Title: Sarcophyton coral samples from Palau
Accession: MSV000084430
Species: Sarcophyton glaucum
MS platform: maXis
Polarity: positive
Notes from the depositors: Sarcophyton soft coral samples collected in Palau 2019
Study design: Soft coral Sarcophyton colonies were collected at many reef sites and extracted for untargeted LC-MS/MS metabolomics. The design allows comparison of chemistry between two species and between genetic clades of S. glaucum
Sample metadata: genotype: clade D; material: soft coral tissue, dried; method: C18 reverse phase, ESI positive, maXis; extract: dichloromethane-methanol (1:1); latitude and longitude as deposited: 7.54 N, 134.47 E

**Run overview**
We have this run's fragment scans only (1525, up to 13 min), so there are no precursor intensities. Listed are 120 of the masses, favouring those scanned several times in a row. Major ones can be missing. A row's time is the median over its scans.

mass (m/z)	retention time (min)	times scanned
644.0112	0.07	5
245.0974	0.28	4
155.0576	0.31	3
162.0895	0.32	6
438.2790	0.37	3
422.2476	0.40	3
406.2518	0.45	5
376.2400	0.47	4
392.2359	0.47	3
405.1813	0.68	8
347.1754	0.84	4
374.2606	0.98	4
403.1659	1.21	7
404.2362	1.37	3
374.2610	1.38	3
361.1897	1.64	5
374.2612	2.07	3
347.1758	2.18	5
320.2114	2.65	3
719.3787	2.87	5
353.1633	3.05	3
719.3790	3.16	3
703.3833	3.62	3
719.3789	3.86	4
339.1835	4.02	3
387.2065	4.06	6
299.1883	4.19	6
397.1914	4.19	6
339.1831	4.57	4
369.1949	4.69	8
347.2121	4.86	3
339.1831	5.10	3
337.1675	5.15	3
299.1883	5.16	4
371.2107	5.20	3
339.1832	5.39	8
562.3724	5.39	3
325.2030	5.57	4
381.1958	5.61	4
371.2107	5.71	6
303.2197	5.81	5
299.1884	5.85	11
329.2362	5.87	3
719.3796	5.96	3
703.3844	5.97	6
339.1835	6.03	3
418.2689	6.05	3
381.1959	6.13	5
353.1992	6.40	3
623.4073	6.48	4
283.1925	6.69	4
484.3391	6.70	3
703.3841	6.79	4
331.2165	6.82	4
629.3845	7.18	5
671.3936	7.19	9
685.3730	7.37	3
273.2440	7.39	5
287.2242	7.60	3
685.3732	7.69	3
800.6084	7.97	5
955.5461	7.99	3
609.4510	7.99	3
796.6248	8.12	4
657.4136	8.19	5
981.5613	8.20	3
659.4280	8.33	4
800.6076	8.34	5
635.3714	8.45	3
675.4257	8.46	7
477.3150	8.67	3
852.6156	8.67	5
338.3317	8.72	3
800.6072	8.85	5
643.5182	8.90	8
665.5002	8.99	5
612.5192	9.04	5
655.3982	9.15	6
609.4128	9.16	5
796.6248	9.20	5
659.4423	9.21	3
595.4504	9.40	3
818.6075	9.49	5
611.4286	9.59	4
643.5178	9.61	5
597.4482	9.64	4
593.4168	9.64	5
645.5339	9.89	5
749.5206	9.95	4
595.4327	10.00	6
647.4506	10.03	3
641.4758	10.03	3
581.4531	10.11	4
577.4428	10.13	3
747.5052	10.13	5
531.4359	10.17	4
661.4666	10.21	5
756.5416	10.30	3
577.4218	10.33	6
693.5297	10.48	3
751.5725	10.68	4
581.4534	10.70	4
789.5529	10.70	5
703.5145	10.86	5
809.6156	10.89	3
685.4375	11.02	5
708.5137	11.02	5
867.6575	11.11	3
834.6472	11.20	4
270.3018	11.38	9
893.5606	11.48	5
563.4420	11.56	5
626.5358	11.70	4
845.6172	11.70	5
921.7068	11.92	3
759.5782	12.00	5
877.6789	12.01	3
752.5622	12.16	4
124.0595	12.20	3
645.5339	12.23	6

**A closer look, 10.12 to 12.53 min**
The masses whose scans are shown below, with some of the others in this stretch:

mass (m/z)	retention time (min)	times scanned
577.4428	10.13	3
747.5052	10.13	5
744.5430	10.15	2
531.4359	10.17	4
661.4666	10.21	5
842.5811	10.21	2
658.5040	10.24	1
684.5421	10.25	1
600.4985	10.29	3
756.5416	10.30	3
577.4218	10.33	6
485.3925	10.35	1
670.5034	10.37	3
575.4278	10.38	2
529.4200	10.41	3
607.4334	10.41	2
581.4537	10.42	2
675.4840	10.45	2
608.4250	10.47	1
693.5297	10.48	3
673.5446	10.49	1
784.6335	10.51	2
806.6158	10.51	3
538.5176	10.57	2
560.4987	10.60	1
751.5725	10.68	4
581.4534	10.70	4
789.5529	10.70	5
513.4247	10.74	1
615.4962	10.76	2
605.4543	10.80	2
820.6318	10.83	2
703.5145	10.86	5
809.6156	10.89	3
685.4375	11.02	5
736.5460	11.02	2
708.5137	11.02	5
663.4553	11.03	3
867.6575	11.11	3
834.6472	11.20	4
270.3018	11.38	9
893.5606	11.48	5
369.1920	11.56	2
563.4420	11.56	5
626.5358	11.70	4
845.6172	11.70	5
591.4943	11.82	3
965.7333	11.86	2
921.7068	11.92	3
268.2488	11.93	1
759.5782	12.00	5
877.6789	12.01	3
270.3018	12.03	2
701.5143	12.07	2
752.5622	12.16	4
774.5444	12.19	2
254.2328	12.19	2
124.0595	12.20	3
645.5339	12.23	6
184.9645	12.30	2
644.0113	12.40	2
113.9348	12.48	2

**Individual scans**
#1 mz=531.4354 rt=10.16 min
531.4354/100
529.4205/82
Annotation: Tentative formulas, best first: C33H59N2OS+, score 0.11.

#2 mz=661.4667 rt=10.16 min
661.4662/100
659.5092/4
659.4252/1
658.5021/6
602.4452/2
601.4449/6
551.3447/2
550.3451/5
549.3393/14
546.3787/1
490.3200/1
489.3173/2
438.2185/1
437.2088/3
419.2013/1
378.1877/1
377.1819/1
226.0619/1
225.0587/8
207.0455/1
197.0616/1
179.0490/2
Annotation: Ion formula probably C37H66NaO8+.

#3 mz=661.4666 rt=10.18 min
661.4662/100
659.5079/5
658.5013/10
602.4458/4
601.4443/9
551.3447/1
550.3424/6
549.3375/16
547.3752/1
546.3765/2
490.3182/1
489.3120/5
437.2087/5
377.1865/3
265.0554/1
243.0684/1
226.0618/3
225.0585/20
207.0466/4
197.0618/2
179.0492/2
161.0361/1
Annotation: Ion formula probably C37H66NaO8+.

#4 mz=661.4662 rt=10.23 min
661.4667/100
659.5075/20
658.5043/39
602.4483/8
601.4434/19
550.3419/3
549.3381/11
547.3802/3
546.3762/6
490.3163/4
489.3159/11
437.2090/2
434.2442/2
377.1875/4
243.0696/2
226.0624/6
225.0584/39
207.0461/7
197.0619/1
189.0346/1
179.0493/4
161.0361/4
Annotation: Ion formula probably C37H66NaO8+.

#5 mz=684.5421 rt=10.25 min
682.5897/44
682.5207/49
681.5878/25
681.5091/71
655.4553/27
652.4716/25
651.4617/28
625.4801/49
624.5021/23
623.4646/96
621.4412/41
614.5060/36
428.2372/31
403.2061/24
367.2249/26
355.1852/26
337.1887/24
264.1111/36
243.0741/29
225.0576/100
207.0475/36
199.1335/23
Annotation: No annotation.

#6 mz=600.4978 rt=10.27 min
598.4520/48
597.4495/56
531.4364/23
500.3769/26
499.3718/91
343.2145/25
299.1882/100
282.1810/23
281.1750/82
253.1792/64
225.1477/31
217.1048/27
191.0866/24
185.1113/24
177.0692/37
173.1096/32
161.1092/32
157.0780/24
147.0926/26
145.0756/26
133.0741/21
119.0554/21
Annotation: Unknown.

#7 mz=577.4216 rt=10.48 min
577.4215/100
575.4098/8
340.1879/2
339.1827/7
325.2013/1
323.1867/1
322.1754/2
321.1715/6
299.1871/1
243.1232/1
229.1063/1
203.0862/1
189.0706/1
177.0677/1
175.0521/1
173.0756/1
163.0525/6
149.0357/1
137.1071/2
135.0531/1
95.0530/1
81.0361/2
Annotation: By mass alone: 137.1071 C8H13N2+.

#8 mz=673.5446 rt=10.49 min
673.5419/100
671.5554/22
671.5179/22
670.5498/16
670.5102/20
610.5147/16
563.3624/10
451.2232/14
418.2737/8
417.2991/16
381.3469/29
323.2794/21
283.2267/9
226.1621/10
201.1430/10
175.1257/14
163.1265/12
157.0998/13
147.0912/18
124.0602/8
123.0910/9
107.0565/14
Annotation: Ion formula probably C42H73O6+. A better scan would help confirm this.

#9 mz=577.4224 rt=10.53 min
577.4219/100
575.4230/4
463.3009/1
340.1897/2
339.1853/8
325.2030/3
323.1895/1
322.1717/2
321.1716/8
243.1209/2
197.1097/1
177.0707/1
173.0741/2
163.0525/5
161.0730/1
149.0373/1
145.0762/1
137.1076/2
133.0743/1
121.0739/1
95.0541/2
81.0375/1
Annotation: By mass alone: 137.1076 C8H13N2+.

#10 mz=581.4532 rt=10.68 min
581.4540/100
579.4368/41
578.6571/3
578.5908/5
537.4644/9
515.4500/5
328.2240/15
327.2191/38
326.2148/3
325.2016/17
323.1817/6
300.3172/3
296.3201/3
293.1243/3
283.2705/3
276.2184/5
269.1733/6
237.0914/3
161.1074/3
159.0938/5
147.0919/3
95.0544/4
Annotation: By mass alone: 161.1074 C10H13N2+.

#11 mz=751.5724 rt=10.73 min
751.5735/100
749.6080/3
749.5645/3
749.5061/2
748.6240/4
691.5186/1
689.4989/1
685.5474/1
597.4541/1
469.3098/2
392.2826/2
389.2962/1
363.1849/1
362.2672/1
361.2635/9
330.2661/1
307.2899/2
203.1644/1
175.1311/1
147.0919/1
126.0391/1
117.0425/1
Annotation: No annotation.

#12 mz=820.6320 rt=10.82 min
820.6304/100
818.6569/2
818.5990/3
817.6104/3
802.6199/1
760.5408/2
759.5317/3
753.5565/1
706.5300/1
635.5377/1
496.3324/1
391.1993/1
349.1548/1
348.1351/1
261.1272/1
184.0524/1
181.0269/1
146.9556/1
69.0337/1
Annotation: Precursor loses H2O to 802.6199. By mass alone: 69.0337 C4H5O+.

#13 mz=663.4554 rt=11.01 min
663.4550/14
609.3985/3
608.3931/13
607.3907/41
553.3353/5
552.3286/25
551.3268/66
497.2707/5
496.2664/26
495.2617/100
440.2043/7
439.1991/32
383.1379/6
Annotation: Composition C42H64O4P+; not identified further. A better scan would help confirm this.

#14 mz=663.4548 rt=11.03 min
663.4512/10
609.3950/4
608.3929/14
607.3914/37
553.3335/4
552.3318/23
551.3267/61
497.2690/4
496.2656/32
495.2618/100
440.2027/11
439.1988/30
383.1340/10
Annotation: Composition C42H64O4P+; not identified further. A better scan would help confirm this.

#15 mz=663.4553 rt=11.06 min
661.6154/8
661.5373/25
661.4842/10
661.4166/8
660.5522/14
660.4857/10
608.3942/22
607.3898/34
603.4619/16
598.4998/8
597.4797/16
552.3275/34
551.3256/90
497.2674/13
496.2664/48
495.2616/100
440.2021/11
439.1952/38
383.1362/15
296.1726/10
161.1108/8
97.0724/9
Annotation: Composition C42H64O4P+; not identified further. A better scan would help confirm this.

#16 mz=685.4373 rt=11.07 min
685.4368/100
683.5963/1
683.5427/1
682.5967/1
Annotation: Composition C42H63NaO4P+; not identified further. This ion alone may not settle the call.

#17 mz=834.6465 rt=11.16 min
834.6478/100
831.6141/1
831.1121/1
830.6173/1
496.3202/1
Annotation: Ion formula probably C47H89NNaO9+. This ion alone may not settle the call.

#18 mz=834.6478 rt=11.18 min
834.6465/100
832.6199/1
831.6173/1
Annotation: Ion formula probably C47H89NNaO9+. This ion alone may not settle the call.

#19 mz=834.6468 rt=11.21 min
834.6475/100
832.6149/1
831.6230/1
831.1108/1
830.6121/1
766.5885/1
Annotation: Ion formula probably C47H89NNaO9+. This ion alone may not settle the call.

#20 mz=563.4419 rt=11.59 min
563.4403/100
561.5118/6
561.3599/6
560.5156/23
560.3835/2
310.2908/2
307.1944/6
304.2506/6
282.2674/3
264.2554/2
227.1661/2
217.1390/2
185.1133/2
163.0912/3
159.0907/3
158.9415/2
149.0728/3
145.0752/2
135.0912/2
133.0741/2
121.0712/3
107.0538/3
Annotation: By mass alone: 135.0912 C8H11N2+.

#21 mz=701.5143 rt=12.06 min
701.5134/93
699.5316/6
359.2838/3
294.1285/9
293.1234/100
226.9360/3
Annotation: Tentative formulas, best first: C38H73N2O7S+, score 0.15.

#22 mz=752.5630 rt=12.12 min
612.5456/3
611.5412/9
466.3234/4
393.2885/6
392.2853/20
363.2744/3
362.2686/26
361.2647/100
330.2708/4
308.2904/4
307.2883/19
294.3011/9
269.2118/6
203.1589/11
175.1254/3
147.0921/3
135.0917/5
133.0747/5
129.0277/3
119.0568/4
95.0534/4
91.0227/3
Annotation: Ion formula probably C43H79NO7P+. A better scan would help confirm this. Confidence 0.69.
Annotated peaks: 269.2118 C16H29O3+; 611.5412 C41H71O3+

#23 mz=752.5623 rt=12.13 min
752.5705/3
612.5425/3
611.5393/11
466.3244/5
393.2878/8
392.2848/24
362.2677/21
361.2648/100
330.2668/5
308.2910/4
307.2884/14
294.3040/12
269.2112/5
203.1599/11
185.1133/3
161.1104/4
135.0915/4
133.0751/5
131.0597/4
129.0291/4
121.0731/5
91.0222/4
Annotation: Ion formula probably C43H79NO7P+. A better scan would help confirm this. Confidence 0.71.
Annotated peaks: 269.2112 C16H29O3+; 611.5393 C41H71O3+

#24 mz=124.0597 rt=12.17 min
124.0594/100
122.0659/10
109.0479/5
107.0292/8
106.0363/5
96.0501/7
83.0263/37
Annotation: Ion formula probably C2H7N5Na+. A better scan would help confirm this.

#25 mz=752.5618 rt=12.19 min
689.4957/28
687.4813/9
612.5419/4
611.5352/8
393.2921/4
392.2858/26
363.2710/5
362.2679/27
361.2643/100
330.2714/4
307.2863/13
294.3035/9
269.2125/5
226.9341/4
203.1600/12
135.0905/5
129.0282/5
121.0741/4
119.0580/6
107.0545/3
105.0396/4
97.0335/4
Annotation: Ion formula probably C43H79NO7P+. A better scan would help confirm this. Confidence 0.77.

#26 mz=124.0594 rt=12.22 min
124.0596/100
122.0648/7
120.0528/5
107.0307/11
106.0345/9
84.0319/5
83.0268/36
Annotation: Ion formula probably C2H7N5Na+. A better scan would help confirm this.

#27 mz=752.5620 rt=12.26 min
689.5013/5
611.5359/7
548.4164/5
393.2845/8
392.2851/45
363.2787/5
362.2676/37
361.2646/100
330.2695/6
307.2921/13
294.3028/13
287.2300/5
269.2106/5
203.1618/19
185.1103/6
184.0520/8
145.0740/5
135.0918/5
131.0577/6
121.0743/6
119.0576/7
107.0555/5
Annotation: Ion formula probably C43H79NO7P+. A better scan would help confirm this. Confidence 0.74.
Annotated peaks: 269.2106 C16H29O3+

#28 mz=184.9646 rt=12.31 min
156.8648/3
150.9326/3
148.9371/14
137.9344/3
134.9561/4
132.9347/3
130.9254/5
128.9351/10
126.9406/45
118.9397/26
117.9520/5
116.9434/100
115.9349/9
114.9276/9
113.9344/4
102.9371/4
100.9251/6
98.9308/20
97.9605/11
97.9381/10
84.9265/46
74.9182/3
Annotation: Reads as inorganic or metal-containing ion. Confidence 0.80.

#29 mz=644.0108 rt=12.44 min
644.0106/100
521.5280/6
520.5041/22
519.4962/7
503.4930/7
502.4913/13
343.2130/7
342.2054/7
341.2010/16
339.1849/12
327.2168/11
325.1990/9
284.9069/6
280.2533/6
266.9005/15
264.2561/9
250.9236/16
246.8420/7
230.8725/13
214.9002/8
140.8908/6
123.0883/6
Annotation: Reads as inorganic or metal-containing ion. A better scan would help confirm this. Confidence 0.78.

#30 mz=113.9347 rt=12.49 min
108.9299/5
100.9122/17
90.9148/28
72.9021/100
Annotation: Reads as inorganic or metal-containing ion. Confidence 0.80.

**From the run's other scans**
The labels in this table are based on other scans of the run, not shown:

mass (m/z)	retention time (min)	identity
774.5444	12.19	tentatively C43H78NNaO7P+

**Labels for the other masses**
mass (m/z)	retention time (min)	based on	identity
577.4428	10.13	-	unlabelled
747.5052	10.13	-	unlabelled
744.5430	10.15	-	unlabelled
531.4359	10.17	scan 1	unlabelled
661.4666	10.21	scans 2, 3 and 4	tentatively C37H66NaO8+
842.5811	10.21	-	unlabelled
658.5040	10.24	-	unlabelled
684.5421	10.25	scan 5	unlabelled
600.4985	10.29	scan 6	unlabelled
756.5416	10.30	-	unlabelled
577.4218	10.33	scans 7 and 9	unlabelled
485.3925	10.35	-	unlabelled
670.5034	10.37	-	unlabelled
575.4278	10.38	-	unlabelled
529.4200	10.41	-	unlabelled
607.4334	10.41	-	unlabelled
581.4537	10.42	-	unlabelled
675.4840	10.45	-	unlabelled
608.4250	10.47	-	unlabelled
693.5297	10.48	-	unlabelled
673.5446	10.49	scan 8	tentatively C42H73O6+
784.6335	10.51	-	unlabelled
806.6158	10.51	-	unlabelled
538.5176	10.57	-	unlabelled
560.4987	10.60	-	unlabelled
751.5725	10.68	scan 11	unlabelled
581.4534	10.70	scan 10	unlabelled
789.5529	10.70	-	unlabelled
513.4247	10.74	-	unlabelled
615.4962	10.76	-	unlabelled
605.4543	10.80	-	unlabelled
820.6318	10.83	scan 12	unlabelled
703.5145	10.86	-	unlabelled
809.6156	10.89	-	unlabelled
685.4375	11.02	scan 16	probably C42H63NaO4P+
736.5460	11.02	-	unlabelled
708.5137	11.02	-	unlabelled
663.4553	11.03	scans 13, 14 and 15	probably C42H64O4P+
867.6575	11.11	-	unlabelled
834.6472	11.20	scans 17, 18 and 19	tentatively C47H89NNaO9+
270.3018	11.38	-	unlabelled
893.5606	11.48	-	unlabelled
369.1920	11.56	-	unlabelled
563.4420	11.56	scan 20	unlabelled
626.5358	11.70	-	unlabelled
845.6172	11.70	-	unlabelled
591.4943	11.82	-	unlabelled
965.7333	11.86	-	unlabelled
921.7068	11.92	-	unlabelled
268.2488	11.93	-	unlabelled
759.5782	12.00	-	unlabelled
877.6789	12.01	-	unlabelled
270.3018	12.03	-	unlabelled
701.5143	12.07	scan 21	unlabelled
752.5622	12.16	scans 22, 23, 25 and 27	tentatively C43H79NO7P+
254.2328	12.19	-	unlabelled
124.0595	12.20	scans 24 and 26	tentatively C2H7N5Na+
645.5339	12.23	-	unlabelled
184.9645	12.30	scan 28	probably an inorganic or metal-containing ion
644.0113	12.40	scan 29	probably an inorganic or metal-containing ion
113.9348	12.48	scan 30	probably an inorganic or metal-containing ion